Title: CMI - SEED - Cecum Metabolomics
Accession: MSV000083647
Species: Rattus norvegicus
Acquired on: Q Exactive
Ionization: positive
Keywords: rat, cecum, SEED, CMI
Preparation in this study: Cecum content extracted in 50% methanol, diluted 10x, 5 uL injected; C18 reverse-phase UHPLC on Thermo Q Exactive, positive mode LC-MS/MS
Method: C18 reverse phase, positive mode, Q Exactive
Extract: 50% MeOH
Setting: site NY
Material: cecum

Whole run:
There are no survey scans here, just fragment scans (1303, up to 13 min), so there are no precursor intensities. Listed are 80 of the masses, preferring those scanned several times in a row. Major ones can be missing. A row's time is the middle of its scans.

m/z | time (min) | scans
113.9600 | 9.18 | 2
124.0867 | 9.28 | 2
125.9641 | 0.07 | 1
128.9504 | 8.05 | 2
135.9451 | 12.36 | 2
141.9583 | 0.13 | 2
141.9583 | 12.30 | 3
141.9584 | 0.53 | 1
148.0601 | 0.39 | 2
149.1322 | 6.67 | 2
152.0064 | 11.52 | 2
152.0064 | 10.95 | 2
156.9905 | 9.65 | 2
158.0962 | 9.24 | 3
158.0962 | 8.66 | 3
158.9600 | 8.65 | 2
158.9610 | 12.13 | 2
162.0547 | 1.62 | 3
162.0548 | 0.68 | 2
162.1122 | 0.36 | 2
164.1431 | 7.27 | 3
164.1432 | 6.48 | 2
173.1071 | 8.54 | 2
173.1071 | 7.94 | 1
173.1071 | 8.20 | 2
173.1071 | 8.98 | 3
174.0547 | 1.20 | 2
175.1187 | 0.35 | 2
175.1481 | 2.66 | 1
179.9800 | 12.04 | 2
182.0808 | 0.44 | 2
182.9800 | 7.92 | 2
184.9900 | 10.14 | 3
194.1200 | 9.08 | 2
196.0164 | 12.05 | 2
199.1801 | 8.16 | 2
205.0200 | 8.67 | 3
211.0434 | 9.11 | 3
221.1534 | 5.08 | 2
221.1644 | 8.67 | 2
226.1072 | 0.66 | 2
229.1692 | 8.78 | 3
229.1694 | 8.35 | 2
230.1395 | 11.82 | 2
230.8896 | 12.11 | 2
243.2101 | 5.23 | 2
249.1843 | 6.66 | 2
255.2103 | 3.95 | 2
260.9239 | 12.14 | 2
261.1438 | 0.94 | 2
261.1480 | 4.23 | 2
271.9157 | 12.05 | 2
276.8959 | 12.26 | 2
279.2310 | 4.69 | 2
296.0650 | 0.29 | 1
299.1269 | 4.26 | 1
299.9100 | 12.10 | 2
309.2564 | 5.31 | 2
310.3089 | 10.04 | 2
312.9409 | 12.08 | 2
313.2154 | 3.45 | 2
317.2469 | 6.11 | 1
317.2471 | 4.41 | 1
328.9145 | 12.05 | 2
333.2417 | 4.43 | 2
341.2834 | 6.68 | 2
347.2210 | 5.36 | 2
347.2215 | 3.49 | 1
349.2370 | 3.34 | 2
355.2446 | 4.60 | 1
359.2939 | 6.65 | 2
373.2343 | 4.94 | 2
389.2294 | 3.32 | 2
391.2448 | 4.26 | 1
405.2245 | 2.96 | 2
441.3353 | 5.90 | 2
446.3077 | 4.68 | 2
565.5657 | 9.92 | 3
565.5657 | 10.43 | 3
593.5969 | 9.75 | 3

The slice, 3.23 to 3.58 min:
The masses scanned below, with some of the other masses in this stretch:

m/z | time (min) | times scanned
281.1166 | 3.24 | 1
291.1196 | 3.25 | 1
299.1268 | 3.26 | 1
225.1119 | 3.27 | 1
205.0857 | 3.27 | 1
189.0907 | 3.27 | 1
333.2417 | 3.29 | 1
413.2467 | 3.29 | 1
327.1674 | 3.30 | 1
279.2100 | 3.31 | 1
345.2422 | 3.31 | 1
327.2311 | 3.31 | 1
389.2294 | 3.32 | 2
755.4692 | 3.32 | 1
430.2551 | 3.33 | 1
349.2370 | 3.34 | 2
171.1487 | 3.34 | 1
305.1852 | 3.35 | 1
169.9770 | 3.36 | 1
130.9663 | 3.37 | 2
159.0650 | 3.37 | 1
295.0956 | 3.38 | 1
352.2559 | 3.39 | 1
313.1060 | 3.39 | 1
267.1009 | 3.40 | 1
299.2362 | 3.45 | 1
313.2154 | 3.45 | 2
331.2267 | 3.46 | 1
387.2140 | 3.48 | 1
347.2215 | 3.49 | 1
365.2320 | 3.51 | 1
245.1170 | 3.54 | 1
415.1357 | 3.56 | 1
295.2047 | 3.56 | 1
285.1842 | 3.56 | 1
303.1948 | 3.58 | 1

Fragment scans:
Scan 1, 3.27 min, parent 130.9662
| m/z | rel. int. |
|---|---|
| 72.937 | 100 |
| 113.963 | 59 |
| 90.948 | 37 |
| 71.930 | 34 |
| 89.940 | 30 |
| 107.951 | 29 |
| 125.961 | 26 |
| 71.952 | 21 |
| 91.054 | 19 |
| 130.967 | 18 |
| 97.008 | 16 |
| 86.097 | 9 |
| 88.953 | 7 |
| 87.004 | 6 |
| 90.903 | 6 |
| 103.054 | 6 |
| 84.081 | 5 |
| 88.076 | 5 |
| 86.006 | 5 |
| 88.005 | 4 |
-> Reads as inorganic or metal-containing ion.

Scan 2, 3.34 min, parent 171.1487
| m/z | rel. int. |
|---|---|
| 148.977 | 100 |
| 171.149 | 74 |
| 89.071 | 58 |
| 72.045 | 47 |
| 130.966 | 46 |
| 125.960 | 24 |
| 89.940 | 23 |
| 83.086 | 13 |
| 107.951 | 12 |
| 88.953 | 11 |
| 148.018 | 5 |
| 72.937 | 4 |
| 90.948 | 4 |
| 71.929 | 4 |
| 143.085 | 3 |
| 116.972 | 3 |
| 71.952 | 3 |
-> Best ion formula, uncertain: C9H19N2O+.

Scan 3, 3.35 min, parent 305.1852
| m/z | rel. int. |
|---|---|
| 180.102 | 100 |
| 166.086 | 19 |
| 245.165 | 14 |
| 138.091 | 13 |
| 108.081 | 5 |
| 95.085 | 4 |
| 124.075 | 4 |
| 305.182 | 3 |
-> Assigned ions: 245.165 C15H21N2O+, 180.102 C10H14NO2+, 166.086 C9H12NO2+, 138.091 C8H12NO+. Composition C17H25N2O3+; not identified further.

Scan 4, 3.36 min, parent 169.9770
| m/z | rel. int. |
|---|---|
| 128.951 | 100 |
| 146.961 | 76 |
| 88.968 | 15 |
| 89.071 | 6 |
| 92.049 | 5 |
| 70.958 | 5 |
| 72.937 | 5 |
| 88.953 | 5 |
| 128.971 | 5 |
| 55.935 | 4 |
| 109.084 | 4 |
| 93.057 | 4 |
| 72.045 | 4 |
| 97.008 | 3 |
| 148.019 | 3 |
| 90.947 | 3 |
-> Reads as inorganic or metal-containing ion.

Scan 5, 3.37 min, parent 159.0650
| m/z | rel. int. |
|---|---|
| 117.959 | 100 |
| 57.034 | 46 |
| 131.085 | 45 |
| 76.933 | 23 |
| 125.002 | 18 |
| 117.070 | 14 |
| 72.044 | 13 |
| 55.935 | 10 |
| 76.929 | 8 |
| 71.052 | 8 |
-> Best ion formula, uncertain: C7H11O4+. A better scan would help confirm this.

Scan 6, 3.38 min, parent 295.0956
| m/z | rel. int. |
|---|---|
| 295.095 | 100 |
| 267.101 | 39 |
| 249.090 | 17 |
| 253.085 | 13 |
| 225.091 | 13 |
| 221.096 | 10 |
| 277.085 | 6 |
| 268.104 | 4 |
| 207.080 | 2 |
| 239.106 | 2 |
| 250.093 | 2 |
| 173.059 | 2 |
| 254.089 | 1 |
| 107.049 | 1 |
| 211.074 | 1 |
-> Assigned ions: 267.101 C17H15O3+, 253.085 C16H13O3+, 249.090 C17H13O2+, 225.091 C15H13O2+. Composition C18H15O4+; not identified further.

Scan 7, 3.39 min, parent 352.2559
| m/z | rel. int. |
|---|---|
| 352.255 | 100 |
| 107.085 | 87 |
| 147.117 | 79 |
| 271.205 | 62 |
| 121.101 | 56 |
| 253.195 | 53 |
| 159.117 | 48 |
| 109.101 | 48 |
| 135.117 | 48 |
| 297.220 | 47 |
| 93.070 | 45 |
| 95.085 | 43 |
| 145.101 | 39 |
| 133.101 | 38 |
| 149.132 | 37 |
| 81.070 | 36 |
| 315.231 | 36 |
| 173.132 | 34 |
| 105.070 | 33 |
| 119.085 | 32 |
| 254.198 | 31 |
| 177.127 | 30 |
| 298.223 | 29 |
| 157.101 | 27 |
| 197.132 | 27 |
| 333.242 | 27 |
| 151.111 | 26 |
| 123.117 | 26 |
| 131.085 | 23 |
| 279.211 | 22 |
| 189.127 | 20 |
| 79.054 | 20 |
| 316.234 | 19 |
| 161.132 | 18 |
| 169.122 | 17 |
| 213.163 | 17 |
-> Neutral losses: 2 H2O to 316.234, 3 H2O to 298.223. By mass alone: 147.117 C11H15+, 135.117 C10H15+, 121.101 C9H13+, 109.101 C8H13+, 107.085 C8H11+. No formula scored well. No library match.

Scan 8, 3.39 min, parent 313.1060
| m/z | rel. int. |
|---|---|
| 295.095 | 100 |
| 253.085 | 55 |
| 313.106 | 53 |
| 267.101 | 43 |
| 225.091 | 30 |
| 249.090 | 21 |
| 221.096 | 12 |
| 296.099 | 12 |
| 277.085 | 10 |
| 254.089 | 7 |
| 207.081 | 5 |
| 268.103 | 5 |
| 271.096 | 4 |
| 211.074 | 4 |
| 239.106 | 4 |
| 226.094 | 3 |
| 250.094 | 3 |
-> Likely formula C18H16O5 ([M+H]+, ion C18H17O5+).

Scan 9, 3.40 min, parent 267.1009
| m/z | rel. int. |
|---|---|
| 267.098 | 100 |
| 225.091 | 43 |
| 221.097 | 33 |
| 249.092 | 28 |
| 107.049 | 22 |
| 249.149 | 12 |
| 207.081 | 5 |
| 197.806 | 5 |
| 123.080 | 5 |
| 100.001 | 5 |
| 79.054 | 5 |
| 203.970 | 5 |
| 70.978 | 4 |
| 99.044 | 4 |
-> Neutral losses: H2O to 249.092, C2H2O to 225.091, CH2O2 to 221.097, C2H4O2 to 207.081. By mass alone: 107.049 C7H7O+, 99.044 C5H7O2+, 79.054 C6H7+. No formula scored well. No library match.

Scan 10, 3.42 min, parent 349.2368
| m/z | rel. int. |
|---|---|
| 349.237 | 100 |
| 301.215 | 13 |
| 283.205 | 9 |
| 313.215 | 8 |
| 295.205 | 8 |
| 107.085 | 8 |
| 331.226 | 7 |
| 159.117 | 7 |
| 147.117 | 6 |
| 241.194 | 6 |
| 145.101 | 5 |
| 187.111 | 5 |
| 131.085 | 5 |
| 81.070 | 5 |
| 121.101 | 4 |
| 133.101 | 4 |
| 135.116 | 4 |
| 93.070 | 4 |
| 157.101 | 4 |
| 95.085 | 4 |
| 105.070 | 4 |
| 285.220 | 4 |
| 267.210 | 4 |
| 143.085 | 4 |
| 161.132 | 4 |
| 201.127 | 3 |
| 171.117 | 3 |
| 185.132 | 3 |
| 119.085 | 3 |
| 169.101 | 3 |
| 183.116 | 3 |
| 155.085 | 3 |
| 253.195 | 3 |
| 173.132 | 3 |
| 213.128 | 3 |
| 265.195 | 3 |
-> Neutral losses: H2O to 331.226, 2 H2O to 313.215, 3 H2O to 295.205. Fragment formulas: 313.215 C21H29O2+, 301.215 C20H29O2+, 295.205 C21H27O+, 283.205 C20H27O+. [M+H]+ of C21H32O4; best candidate, uncertain: Alfadolone, CC12CC(=O)C3C(CCC4CC(O)CCC43C)C1CCC2C(=O)CO. Class: Steroids and steroid derivatives.
Possible structures for C21H32O4 [M+H]+ (probability): Alfadolone, CC12CC(=O)C3C(CCC4CC(O)CCC43C)C1CCC2C(=O)CO: 0.61; CC(=O)C1(O)CCC2C3CCC4CC(O)CCC4(C)C3C(=O)CC21C: 0.07; CC12CCCCC1CCC1C2C2CC3(C(O)O2)C(C(=O)CO)CCC13: 0.05; CC12CCC(O)CC1CCC1C2C(=O)CC2(C)C1CCC(=O)C2(C)O: 0.04; other: 0.23

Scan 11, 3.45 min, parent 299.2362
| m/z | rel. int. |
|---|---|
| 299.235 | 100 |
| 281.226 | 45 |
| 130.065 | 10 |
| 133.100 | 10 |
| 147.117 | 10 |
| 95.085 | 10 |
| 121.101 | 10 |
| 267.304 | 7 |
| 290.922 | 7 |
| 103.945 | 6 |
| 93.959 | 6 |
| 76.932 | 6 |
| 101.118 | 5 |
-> Composition C21H31O+; not identified further.
Possible structures for C21H30O [M+H]+ (probability): CC(=O)C1CCC2C3CC=C4C=CCCC4(C)C3CCC12C: 0.17; CC(=O)C1CCC2C3C=CC4=CCCCC4(C)C3CCC12C: 0.06; other: 0.77

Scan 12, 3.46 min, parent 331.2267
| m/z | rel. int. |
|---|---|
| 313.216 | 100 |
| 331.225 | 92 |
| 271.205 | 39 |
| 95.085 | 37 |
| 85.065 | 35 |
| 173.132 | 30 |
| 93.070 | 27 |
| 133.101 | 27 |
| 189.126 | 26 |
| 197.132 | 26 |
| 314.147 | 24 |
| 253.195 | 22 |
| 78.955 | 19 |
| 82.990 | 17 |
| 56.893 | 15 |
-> Composition C21H31O3+; not identified further.

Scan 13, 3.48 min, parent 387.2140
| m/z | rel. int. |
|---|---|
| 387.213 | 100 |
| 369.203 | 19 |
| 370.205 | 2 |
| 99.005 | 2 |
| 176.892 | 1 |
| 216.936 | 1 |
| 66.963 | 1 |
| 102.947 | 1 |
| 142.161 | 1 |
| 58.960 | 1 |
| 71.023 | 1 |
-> Neutral losses: H2O to 369.203. Composition C21H32NaO5+; not identified further. A better scan would help confirm this.

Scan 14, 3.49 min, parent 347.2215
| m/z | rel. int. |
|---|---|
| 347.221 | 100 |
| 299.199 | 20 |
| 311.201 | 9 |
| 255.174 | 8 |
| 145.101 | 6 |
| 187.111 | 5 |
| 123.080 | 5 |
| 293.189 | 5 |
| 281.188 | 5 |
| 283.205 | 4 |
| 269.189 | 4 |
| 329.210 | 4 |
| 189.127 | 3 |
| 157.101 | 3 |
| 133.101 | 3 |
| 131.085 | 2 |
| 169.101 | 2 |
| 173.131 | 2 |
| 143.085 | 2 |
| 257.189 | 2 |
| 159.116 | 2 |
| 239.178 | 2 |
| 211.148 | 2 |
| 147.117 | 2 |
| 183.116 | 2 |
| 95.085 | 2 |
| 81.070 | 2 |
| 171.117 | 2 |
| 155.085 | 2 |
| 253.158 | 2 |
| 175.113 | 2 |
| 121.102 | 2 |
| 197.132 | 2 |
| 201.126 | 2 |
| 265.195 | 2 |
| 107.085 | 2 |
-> Composition C21H31O4+; not identified further.

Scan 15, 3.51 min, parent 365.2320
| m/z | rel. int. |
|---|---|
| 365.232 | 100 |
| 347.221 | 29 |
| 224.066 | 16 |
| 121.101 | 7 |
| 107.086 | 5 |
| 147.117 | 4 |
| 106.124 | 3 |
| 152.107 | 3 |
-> Neutral losses: H2O to 347.221. Best ion formula, uncertain: C21H33O5+. This ion alone may not settle the call.

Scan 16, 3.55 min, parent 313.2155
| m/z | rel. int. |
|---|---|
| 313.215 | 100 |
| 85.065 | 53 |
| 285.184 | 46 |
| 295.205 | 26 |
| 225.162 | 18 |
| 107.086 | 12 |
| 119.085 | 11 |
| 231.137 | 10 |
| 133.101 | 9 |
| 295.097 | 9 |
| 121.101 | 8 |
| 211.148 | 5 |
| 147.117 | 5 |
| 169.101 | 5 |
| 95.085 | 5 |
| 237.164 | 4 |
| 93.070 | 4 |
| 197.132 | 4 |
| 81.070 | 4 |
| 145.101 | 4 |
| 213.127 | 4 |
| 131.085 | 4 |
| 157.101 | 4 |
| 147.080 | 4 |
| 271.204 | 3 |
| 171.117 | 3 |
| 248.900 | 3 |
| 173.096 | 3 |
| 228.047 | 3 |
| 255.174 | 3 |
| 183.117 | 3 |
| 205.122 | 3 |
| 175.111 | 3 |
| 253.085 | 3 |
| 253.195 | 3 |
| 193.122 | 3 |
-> Peaks explained: 295.205 C21H27O+, 285.184 C19H25O2+, 85.065 C5H9O+. Composition C21H29O2+; not identified further. Class: Steroids and steroid derivatives.

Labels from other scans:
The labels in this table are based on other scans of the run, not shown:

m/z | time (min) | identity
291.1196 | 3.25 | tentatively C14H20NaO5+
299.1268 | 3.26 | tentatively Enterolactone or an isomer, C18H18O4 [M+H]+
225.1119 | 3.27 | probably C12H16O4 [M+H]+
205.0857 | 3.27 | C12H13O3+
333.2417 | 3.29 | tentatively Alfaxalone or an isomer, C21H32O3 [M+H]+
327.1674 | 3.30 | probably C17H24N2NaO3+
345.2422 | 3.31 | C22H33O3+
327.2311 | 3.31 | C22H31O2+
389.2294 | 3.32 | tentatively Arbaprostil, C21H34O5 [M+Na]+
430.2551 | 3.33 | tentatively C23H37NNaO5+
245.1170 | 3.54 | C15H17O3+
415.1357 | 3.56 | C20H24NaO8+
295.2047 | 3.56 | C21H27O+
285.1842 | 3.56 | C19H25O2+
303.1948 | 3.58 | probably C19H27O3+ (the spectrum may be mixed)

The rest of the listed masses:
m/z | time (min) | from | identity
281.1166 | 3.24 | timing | probably [M+H-H2O]+ of the molecule that gives 299.1268 (tentatively Enterolactone or an isomer)
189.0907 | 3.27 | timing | probably [M+H-2H2O]+ of the molecule that gives 225.1119 (C12H16O4)
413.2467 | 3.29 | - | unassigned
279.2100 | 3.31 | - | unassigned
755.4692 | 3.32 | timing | probably [2M+Na]+ of the molecule that gives 389.2294 (tentatively Arbaprostil)
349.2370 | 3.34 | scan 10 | tentatively Alfadolone, C21H32O4 [M+H]+
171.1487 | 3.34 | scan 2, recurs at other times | tentatively C9H19N2O+ (perhaps background, or a peak's tail)
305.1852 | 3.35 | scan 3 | C17H25N2O3+
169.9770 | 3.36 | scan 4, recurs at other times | probably an inorganic or metal-containing ion (perhaps background, or a peak's tail)
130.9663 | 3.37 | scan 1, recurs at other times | probably an inorganic or metal-containing ion (perhaps background, or a peak's tail)
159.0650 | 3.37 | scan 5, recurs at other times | tentatively C7H11O4+ (perhaps background, or a peak's tail)
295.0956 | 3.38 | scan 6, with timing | probably [M+H-H2O]+ of the molecule that gives 313.1060 (C18H16O5)
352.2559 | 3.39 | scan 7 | unassigned
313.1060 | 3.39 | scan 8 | probably C18H16O5 [M+H]+
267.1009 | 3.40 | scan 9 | unassigned
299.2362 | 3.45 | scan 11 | C21H31O+
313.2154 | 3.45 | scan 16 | C21H29O2+
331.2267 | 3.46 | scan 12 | C21H31O3+
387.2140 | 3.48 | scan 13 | probably C21H32NaO5+
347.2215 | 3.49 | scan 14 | C21H31O4+
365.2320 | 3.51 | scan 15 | tentatively C21H33O5+

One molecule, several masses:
- At 3.26 min, 2 masses probably come from one molecule, tentatively Enterolactone or an isomer (C18H18O4): 299.1268 [M+H]+ and 281.1166 [M+H-H2O]+.
- At 3.27 min, 2 masses probably come from one molecule, C12H16O4: 225.1119 [M+H]+ and 189.0907 [M+H-2H2O]+.
- At 3.32 min, 2 masses probably come from one molecule, tentatively Arbaprostil (C21H34O5): 389.2294 [M+Na]+ and 755.4692 [2M+Na]+.
- At 3.39 min, 2 masses probably come from one molecule, C18H16O5: 313.1060 [M+H]+ and 295.0956 [M+H-H2O]+.